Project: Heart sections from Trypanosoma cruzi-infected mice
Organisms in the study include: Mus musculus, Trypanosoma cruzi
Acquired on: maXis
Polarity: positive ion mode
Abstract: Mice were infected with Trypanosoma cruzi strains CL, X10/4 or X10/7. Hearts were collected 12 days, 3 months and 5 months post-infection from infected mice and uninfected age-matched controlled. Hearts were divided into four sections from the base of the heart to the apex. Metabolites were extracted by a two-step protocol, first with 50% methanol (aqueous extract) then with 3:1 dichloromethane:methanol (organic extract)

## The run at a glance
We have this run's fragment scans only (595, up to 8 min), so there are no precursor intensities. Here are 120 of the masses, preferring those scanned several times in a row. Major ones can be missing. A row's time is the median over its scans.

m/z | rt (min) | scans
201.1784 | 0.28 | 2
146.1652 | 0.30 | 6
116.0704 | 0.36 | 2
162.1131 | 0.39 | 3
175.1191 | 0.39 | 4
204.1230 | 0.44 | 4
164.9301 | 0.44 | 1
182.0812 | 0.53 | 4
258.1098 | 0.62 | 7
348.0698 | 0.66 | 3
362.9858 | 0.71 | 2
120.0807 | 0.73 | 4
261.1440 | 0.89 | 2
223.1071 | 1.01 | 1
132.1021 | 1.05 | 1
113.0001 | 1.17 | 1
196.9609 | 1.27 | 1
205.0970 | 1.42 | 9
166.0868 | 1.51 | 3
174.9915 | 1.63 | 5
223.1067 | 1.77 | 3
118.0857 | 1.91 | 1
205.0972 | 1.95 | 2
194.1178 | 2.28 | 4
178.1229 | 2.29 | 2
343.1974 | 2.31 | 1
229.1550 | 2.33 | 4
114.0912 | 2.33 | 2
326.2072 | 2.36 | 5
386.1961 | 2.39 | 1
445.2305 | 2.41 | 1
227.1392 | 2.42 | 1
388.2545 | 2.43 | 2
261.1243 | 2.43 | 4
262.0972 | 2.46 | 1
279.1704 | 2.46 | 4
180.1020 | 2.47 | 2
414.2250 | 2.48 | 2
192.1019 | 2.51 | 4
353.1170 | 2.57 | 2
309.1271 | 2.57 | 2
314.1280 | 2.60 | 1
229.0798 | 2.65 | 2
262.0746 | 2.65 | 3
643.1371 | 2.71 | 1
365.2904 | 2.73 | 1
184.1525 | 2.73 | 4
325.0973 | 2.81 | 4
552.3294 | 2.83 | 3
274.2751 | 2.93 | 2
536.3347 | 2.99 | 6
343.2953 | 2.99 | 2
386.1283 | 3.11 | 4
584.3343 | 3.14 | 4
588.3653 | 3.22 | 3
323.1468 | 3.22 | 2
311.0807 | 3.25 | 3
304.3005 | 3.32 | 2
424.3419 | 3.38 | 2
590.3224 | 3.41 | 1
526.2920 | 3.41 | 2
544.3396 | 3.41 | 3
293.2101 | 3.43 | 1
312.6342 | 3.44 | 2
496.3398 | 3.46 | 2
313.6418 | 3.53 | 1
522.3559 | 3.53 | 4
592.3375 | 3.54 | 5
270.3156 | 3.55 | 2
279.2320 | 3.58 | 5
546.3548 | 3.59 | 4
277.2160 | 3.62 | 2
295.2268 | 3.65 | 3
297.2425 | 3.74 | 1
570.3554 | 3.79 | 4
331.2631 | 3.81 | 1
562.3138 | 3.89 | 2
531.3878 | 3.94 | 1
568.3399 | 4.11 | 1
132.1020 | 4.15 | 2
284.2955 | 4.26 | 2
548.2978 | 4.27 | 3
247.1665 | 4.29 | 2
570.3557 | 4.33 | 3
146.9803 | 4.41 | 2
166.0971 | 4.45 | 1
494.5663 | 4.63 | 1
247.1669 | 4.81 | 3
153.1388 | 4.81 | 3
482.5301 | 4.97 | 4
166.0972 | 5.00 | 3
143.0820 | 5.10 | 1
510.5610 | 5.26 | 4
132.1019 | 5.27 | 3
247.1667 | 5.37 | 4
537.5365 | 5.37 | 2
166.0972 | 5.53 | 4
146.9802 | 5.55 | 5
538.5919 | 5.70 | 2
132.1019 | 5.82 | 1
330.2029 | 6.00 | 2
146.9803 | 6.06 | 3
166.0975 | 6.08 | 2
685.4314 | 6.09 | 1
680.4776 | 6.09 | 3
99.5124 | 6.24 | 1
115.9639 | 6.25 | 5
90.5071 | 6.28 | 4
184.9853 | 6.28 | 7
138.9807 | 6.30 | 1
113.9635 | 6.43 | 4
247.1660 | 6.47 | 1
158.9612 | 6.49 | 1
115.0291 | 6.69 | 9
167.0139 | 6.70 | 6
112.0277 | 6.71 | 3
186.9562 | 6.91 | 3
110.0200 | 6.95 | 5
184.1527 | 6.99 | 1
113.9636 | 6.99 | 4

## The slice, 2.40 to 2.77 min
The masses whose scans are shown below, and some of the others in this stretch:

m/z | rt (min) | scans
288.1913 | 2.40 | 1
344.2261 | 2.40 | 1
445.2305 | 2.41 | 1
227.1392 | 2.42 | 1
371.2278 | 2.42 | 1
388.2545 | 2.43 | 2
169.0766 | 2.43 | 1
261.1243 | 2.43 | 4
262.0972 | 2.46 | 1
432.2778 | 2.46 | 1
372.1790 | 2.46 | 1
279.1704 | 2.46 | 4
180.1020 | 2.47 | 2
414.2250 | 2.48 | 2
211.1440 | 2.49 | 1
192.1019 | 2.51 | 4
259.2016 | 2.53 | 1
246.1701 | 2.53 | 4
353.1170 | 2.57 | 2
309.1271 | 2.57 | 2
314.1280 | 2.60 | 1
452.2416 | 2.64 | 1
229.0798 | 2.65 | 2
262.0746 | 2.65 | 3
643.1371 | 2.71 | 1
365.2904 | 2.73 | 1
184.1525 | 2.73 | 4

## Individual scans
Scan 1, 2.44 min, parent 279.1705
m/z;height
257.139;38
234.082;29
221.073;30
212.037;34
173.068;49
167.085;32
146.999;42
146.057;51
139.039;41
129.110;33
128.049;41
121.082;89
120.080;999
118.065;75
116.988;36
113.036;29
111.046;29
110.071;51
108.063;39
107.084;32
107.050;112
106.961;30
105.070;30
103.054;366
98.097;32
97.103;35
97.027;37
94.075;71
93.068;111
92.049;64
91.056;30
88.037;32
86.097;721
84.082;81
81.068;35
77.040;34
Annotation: [M+H]+ of C15H22N2O3; a weak lead is H-Leu-Phe-OH, CC(C)CC(N)C(=O)NC(Cc1ccccc1)C(=O)O or something close to it. (p = 0.69).
Annotated peaks:
- m/z 84.082 C5H10N+
- m/z 86.097 C5H12N+
- m/z 92.049 C6H6N+
- m/z 103.054 C8H7+
- m/z 107.050 C7H7O+
- m/z 118.065 C8H8N+
- m/z 120.080 C8H10N+
- m/z 128.049 C9H6N+
- m/z 139.039 C7H7O3+
Possible structures for C15H22N2O3 [M+H]+ (probability):
- H-Leu-Phe-OH, CC(C)CC(N)C(=O)NC(Cc1ccccc1)C(=O)O (0.16)
- H-Ile-Phe, CCC(C)C(N)C(=O)NC(Cc1ccccc1)C(=O)O (0.10)
- none of these (0.74)

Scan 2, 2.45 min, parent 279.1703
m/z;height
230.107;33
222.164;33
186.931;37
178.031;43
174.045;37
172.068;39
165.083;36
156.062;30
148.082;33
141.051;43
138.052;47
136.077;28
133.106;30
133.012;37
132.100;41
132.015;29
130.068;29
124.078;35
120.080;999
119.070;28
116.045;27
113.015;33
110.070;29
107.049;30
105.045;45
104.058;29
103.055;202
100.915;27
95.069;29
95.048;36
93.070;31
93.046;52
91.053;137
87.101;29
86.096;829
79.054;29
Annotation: Likely H-Ile-Phe, CCC(C)C(N)C(=O)NC(Cc1ccccc1)C(=O)O or a close isomer (C15H22N2O3, [M+H]+). (p = 0.77). Likely class: Carboxylic acids and derivatives.
Annotated peaks:
- m/z 86.096 C5H12N+
- m/z 91.053 C7H7+
- m/z 93.046 C5H5N2+
- m/z 103.055 C8H7+
- m/z 105.045 C6H5N2+
- m/z 120.080 C8H10N+

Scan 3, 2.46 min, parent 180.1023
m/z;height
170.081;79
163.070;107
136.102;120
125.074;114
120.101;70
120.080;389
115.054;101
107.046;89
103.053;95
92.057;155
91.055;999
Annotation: Ion C10H14NO2+, likely [M+H]+ of C10H13NO2; structure open. (p = 0.99).
Annotated peaks:
- m/z 91.055 C7H7+
- m/z 103.053 C8H7+
- m/z 115.054 C9H7+
- m/z 120.080 C8H10N+
Possible structures for C10H13NO2 [M+H]+ (probability):
- Homophenylalanine, NC(CCc1ccccc1)C(=O)O (0.28)
- 3-(hydroxyamino)-4-phenylbutan-2-one, CC(=O)C(Cc1ccccc1)NO (0.04)
- 3-(1-amino-2-phenylethyl)oxiran-2-ol, NC(Cc1ccccc1)C1OC1O (0.04)
- none of these (0.64)

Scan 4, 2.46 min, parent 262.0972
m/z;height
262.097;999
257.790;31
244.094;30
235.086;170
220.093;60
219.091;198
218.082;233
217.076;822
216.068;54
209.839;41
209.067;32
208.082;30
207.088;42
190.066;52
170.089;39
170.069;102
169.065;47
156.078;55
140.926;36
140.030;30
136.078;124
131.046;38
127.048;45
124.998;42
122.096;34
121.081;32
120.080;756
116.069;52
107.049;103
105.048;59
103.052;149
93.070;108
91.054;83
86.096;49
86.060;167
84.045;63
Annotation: Tentative composition C16H12N3O+. (p = 0.53).
Annotated peaks:
- m/z 84.045 C4H6NO+
- m/z 91.054 C7H7+
- m/z 107.049 C7H7O+
- m/z 169.065 C12H9O+
- m/z 190.066 C14H8N+
- m/z 217.076 C15H9N2+
- m/z 219.091 C15H11N2+
- m/z 235.086 C15H11N2O+
- m/z 262.097 precursor

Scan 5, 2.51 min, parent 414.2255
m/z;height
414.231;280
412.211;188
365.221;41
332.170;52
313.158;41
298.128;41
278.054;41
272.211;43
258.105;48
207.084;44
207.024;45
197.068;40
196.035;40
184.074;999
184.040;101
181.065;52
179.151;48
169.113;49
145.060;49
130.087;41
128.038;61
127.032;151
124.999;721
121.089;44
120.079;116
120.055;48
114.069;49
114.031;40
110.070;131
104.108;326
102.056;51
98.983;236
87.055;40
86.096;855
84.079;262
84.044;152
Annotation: Tentative composition C17H37NO8P+. (p = 0.51).
Annotated peaks:
- m/z 84.044 C4H6NO+
- m/z 84.079 C5H10N+
- m/z 86.096 C5H12N+
- m/z 98.983 H4O4P+
- m/z 102.056 C4H8NO2+
- m/z 104.108 C5H14NO+
- m/z 114.031 CH9NO3P+
- m/z 120.079 C8H10N+
- m/z 124.999 C2H6O4P+
- m/z 130.087 C6H12NO2+
- m/z 181.065 C13H9O+
- m/z 184.074 C5H15NO4P+
- m/z 196.035 C5H11NO5P+
- m/z 313.158 C16H26O4P+

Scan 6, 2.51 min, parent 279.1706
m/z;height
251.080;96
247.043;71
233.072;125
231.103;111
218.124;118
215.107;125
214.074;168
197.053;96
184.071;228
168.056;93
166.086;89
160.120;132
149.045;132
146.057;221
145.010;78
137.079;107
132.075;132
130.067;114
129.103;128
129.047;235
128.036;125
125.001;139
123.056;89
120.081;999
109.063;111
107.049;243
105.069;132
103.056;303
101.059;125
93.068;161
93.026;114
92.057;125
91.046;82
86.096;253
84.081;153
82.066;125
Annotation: [M+H]+ of C15H22N2O3; a weak lead is H-Leu-Phe-OH, CC(C)CC(N)C(=O)NC(Cc1ccccc1)C(=O)O or something close to it. (p = 0.56). Likely class: Carboxylic acids and derivatives.
Annotated peaks:
- m/z 82.066 C5H8N+
- m/z 84.081 C5H10N+
- m/z 86.096 C5H12N+
- m/z 93.068 C7H9+
- m/z 101.059 C5H9O2+
- m/z 103.056 C8H7+
- m/z 105.069 C8H9+
- m/z 107.049 C7H7O+
- m/z 109.063 C7H9O+
- m/z 120.081 C8H10N+
- m/z 123.056 C6H7N2O+
- m/z 128.036 C5H6NO3+
- m/z 129.103 C6H13N2O+
- m/z 166.086 C9H12NO2+
- m/z 215.107 C14H15O2+

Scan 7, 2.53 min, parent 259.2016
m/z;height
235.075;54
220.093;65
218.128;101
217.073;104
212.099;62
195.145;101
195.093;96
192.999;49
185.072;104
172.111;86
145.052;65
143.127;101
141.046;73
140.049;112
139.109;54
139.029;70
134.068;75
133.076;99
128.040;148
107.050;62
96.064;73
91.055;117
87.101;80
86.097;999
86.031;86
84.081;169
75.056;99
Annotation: Formula candidates: C13H27N2O3+ 0.19. By mass alone: 86.097 C5H12N+, 84.081 C5H10N+, 75.056 C2H7N2O+.

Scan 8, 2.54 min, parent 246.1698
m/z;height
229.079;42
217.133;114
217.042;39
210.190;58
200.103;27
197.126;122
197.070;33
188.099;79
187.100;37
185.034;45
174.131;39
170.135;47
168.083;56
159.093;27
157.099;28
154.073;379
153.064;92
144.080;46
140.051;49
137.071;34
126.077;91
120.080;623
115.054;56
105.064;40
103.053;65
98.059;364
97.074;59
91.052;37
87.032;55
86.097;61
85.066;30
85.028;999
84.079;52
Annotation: Tentative composition C12H24NO4+. (p = 0.60).
Annotated peaks:
- m/z 85.028 C4H5O2+
- m/z 86.097 C5H12N+
- m/z 98.059 C5H8NO+
- m/z 103.053 C8H7+
- m/z 115.054 C9H7+
- m/z 120.080 C8H10N+
- m/z 144.080 C10H10N+

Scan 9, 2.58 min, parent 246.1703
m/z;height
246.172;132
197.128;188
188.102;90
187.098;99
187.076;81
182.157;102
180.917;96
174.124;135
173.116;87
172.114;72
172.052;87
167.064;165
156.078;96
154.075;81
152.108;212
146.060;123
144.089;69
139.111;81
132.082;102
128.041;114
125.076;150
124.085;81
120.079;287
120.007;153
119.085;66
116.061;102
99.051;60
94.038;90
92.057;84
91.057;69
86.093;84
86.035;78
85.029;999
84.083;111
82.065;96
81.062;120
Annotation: Tentative composition C12H24NO4+. (p = 0.55).
Annotated peaks:
- m/z 82.065 C5H8N+
- m/z 85.029 C4H5O2+
- m/z 119.085 C9H11+
- m/z 132.082 C9H10N+
- m/z 139.111 C9H15O+
- m/z 152.108 C9H14NO+
- m/z 173.116 C9H17O3+
- m/z 187.098 C9H15O4+
- m/z 246.172 precursor

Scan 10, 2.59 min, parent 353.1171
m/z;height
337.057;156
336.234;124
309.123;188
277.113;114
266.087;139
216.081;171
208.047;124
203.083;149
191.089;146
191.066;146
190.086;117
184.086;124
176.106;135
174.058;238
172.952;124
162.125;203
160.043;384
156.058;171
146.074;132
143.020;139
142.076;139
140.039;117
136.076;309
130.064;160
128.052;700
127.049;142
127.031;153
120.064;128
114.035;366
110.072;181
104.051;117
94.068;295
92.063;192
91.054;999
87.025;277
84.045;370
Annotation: Ion C16H21N2O5S+, likely [M+H]+ of C16H20N2O5S; structure open. (p = 0.74).
Annotated peaks:
- m/z 84.045 C4H6NO+
- m/z 87.025 C4H7S+
- m/z 91.054 C7H7+
- m/z 104.051 C7H6N+
- m/z 120.064 C4H10NO3+
- m/z 127.031 C5H7N2S+
- m/z 128.052 C6H10NS+
- m/z 130.064 C9H8N+
- m/z 136.076 C8H10NO+
- m/z 140.039 C3H10NO3S+
- m/z 160.043 C6H10NO2S+
- m/z 174.058 C7H12NO2S+
- m/z 176.106 C11H14NO+
- m/z 190.086 C11H12NO2+
- m/z 191.066 C6H11N2O5+
- m/z 203.083 C11H11N2O2+
Possible structures for C16H20N2O5S [M+H]+ (probability):
- Benzylpenicilloic acid, CC1(C)SC(C(NC(=O)Cc2ccccc2)C(=O)O)NC1C(=O)O (0.39)
- CC1(C)C(C(=O)O)N2C(=O)C(NC(=O)Cc3ccccc3)C2[SH]1O (0.08)
- CC1(C)SC(C(C=O)NC(=O)C(O)c2ccccc2)NC1C(=O)O (in silico) (0.03)
- none of these (0.50)

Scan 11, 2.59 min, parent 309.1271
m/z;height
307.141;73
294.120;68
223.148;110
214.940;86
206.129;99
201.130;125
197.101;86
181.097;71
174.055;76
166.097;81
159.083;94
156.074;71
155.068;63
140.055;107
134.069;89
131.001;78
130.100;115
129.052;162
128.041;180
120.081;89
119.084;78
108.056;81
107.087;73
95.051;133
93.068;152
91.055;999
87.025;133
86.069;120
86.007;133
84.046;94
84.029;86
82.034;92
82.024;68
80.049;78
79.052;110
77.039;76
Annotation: Tentatively benzylpenilloic acid, CC1(C)SC(CNC(=O)Cc2ccccc2)NC1C(=O)O (C15H20N2O3S, [M+H]+). This scan alone may not settle the call. (p = 0.65).
Annotated peaks:
- m/z 77.039 C6H5+
- m/z 80.049 C5H6N+
- m/z 86.007 C3H4NS+
- m/z 87.025 C4H7S+
- m/z 91.055 C7H7+
- m/z 93.068 C7H9+
- m/z 119.084 C9H11+
- m/z 120.081 C8H10N+
- m/z 159.083 C8H15OS+
- m/z 174.055 C10H8NO2+
- m/z 181.097 C9H13N2O2+
- m/z 197.101 C11H17OS+
Possible structures for C15H20N2O3S [M+H]+ (probability):
- benzylpenilloic acid, CC1(C)SC(CNC(=O)Cc2ccccc2)NC1C(=O)O (0.65)
- none of these (0.35)

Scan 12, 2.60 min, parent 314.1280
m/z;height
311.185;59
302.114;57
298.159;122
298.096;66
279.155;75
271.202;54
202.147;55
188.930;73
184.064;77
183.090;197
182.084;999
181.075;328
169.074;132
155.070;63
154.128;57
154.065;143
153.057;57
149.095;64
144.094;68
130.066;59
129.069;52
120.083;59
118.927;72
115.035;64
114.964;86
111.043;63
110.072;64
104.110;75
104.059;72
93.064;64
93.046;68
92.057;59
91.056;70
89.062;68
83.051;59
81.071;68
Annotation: Precursor loses C5H8O4 to 182.084. By mass alone: 83.051 C5H7O+, 81.071 C6H9+.

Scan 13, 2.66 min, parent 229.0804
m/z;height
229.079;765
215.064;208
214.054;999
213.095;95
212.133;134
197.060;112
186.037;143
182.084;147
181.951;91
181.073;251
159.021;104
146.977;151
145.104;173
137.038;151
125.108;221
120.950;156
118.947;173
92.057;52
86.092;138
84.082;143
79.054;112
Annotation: Tentative composition C13H13N2S+. This scan alone may not settle the call. (p = 0.69).
Annotated peaks:
- m/z 79.054 C6H7+
- m/z 186.037 C11H8NS+
- m/z 215.064 C12H11N2S+
- m/z 229.079 precursor
Possible structures for C13H12N2S [M+H]+ (probability):
- 1-methyl-4-methylthio-beta-carboline, CSc1cnc(C)c2[nH]c3ccccc3c12 (0.09)
- 10-methyl-3-phenothiazinamine, CN1c2ccccc2Sc2cc(N)ccc21 (0.05)
- none of these (0.86)

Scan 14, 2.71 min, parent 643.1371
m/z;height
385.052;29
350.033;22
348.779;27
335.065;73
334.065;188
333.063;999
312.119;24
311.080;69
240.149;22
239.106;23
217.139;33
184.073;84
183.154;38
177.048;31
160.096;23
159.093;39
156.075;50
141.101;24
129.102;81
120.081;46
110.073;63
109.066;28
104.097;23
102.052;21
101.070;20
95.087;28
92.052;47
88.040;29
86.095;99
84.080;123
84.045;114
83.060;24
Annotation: Tentative composition C24H28N8NaO8S2+. This scan alone may not settle the call. (p = 0.73).
Annotated peaks:
- m/z 84.045 C4H6NO+
- m/z 84.080 C5H10N+
- m/z 86.095 C5H12N+
- m/z 92.052 C3H10NS+
- m/z 120.081 C8H10N+
- m/z 129.102 C6H13N2O+

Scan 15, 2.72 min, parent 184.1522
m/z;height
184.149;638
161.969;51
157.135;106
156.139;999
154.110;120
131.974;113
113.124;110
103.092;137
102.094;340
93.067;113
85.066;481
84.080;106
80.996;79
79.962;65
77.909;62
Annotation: Reads as inorganic or metal-containing ion. This scan alone may not settle the call. (p = 0.75)

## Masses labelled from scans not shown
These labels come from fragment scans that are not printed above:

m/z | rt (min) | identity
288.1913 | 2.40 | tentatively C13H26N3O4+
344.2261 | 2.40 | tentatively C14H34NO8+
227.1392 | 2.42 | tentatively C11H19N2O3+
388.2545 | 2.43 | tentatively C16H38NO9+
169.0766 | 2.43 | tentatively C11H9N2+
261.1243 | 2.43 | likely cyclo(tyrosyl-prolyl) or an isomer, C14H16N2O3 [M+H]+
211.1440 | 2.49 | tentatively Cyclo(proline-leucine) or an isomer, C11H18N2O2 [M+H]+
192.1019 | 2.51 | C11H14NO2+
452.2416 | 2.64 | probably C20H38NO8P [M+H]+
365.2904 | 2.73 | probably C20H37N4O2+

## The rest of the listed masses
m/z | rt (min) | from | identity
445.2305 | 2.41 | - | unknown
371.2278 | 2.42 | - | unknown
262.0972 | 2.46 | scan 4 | tentatively C16H12N3O+
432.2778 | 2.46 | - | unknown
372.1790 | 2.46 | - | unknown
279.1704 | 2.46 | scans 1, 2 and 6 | likely H-Ile-Phe or an isomer, C15H22N2O3 [M+H]+
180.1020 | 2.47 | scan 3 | probably C10H13NO2 [M+H]+
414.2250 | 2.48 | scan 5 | tentatively C17H37NO8P+
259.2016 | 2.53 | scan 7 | unknown
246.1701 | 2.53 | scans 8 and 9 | tentatively C12H24NO4+
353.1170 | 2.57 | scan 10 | probably C16H20N2O5S [M+H]+
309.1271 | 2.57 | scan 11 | tentatively benzylpenilloic acid, C15H20N2O3S [M+H]+
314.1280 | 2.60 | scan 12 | unknown
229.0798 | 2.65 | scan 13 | tentatively C13H13N2S+
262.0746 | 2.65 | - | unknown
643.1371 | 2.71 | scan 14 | tentatively C24H28N8NaO8S2+
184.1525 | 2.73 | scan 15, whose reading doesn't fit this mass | unknown